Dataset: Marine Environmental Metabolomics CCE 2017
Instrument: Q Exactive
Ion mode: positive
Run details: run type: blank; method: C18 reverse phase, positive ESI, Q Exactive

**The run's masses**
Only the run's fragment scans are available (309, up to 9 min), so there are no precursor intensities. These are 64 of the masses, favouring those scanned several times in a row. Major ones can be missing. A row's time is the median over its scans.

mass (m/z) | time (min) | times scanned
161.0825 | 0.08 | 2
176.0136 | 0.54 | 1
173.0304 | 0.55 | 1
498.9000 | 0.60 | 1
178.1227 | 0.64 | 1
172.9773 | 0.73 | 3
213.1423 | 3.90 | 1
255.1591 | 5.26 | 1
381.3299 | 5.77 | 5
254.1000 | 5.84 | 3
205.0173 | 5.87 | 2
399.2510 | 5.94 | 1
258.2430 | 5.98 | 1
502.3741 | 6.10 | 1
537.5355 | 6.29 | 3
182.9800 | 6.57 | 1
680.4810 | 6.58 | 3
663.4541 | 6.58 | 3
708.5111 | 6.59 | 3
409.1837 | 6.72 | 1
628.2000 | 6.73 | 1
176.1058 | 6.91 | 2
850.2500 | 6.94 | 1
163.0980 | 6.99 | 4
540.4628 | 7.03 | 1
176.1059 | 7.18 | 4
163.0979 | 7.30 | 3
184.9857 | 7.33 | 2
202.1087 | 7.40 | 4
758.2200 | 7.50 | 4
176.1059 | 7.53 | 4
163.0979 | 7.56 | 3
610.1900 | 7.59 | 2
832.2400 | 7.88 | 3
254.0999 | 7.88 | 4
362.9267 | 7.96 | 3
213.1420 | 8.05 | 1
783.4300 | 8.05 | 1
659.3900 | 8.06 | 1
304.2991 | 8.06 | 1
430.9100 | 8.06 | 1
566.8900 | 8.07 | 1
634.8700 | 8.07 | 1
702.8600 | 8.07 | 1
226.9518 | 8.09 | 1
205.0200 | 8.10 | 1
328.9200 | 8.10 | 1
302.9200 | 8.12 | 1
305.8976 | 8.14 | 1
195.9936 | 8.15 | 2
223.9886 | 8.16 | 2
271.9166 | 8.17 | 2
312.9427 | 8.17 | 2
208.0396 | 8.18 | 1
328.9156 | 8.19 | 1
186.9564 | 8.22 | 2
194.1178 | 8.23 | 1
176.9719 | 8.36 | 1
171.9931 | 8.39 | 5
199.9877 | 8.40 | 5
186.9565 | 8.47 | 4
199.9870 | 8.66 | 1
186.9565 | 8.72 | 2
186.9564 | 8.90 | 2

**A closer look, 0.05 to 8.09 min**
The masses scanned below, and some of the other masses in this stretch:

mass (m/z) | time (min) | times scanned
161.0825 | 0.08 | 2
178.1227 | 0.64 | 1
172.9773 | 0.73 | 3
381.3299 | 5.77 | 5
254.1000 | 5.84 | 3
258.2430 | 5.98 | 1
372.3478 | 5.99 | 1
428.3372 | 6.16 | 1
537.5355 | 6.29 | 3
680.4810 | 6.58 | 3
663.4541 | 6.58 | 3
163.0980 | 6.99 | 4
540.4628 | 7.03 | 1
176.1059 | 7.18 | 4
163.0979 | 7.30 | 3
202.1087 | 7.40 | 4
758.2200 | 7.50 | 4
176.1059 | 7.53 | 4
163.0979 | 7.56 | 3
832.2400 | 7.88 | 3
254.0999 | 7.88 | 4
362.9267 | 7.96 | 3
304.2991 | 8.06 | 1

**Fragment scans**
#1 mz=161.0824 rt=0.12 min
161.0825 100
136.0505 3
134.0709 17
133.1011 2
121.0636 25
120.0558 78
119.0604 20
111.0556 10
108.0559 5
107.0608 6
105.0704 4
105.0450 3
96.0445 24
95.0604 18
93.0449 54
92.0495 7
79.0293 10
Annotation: Composition C8H9N4+; not identified further. Estimated probability 0.97.
Assigned peaks:
  79.0293 C4H3N2+
  92.0495 C6H6N+
  93.0449 C5H5N2+
  95.0604 C5H7N2+
  107.0608 C6H7N2+
  108.0559 C5H6N3+
  119.0604 C7H7N2+
  120.0558 C6H6N3+
  121.0636 C6H7N3+•
  134.0709 C7H8N3+
  161.0825 C8H9N4+ (precursor)

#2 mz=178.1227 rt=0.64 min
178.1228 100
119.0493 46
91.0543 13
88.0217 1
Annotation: Composition C11H16NO+; not identified further. Estimated probability 1.00.
Assigned peaks:
  91.0543 C7H7+
  119.0493 C8H7O+
  178.1228 C11H16NO+ (precursor)
Candidates for C11H16NO [M]+, with the chance of each:
  trimethyl(phenacyl)azanium, C[N+](C)(C)CC(=O)c1ccccc1: 0.15
  (2-formylphenyl)methyl-trimethylazanium, C[N+](C)(C)Cc1ccccc1C=O: 0.05
  not listed: 0.80

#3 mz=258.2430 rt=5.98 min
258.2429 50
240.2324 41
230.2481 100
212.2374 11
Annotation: C15H32NO2+; most likely C15H31NO2 as [M+H]+. No structure assigned. Estimated probability 0.94.
Assigned peaks:
  212.2374 C14H30N+
  230.2481 C14H32NO+
  240.2324 C15H30NO+
  258.2429 C15H32NO2+ (precursor)

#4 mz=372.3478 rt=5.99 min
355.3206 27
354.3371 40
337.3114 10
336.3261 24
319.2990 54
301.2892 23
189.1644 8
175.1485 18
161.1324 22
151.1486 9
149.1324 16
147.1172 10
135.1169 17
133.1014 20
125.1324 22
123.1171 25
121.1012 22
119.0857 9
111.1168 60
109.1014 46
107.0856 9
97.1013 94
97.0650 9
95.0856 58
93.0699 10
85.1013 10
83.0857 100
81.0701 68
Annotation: Composition C22H46NO3+; not identified further. Estimated probability 1.00.
Assigned peaks:
  81.0701 C6H9+
  83.0857 C6H11+
  85.1013 C6H13+
  93.0699 C7H9+
  95.0856 C7H11+
  97.0650 C6H9O+
  97.1013 C7H13+
  107.0856 C8H11+
  109.1014 C8H13+
  111.1168 C8H15+
  119.0857 C9H11+
  121.1012 C9H13+
  123.1171 C9H15+
  125.1324 C9H17+
  133.1014 C10H13+
  135.1169 C10H15+
  147.1172 C11H15+
  149.1324 C11H17+
  151.1486 C11H19+
  161.1324 C12H17+
  175.1485 C13H19+
  189.1644 C14H21+
  301.2892 C22H37+
  319.2990 C22H39O+
  336.3261 C22H42NO+
  337.3114 C22H41O2+
  354.3371 C22H44NO2+
  355.3206 C22H43O3+

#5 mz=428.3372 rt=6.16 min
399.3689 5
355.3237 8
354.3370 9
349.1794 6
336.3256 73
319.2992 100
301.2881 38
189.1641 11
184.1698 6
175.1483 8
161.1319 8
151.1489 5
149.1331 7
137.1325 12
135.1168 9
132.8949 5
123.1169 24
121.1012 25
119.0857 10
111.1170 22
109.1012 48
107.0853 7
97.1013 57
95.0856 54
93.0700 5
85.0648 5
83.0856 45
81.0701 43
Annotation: Composition C24H46NO5+; not identified further. Estimated probability 0.96.
Assigned peaks:
  81.0701 C6H9+
  83.0856 C6H11+
  85.0648 C5H9O+
  93.0700 C7H9+
  95.0856 C7H11+
  97.1013 C7H13+
  107.0853 C8H11+
  109.1012 C8H13+
  111.1170 C8H15+
  119.0857 C9H11+
  121.1012 C9H13+
  123.1169 C9H15+
  135.1168 C10H15+
  137.1325 C10H17+
  149.1331 C11H17+
  151.1489 C11H19+
  161.1319 C12H17+
  175.1483 C13H19+
  184.1698 C11H22NO+
  189.1641 C14H21+
  301.2881 C22H37+
  319.2992 C22H39O+
  336.3256 C22H42NO+
  354.3370 C22H44NO2+

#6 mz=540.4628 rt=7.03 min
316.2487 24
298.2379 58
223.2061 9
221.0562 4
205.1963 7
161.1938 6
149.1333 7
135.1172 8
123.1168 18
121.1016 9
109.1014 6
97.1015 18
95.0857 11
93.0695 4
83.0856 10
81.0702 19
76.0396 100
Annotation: Composition C32H62NO5+; not identified further. Estimated probability 1.00. Likely class: Carboxylic acids and derivatives.
Assigned peaks:
  76.0396 C2H6NO2+
  81.0702 C6H9+
  83.0856 C6H11+
  95.0857 C7H11+
  97.1015 C7H13+
  109.1014 C8H13+
  121.1016 C9H13+
  123.1168 C9H15+
  135.1172 C10H15+
  149.1333 C11H17+
  223.2061 C15H27O+
  298.2379 C17H32NO3+
  316.2487 C17H34NO4+

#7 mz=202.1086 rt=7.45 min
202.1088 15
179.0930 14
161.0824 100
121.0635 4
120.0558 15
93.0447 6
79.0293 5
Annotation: Composition C10H12N5+; not identified further. Estimated probability 0.99.
Assigned peaks:
  79.0293 C4H3N2+
  93.0447 C5H5N2+
  120.0558 C6H6N3+
  161.0824 C8H9N4+
  202.1088 C10H12N5+ (precursor)

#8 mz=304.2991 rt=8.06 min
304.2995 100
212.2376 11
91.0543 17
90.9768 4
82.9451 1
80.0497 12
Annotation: Composition C21H38N+; not identified further. Estimated probability 1.00. Likely class: Benzene and substituted derivatives.
Assigned peaks:
  80.0497 C5H6N+
  91.0543 C7H7+
  212.2376 C14H30N+
  304.2995 C21H38N+ (precursor)

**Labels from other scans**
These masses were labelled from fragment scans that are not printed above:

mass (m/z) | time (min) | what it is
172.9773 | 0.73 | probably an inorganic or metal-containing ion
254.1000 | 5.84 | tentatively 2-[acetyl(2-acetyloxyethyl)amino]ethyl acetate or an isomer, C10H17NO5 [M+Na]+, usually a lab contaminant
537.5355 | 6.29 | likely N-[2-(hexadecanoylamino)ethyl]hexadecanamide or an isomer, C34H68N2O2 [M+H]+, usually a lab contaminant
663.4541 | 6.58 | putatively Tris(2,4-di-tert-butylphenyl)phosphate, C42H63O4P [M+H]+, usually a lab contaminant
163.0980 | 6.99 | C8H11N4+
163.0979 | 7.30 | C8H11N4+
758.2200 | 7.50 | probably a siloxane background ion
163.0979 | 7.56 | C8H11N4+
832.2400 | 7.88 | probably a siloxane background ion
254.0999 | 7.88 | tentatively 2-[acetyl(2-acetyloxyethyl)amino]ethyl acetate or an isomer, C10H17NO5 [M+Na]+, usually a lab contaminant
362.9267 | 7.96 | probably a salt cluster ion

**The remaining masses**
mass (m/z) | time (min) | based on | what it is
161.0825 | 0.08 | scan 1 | C8H9N4+
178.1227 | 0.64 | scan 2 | C11H16NO+
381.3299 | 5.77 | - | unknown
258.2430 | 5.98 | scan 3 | probably C15H31NO2 [M+H]+
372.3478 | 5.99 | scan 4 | C22H46NO3+
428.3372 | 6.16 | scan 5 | C24H46NO5+
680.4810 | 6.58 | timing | probably [M+NH4]+ of the molecule that gives 663.4541 (putatively Tris(2,4-di-tert-butylphenyl)phosphate), usually a lab contaminant
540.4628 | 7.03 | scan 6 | C32H62NO5+
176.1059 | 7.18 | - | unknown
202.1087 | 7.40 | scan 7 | C10H12N5+
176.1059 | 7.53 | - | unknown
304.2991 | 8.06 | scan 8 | C21H38N+

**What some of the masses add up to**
- At 6.58 min, 2 masses probably come from one molecule, putatively Tris(2,4-di-tert-butylphenyl)phosphate (C42H63O4P), usually a lab contaminant: 663.4541 [M+H]+ and 680.4810 [M+NH4]+.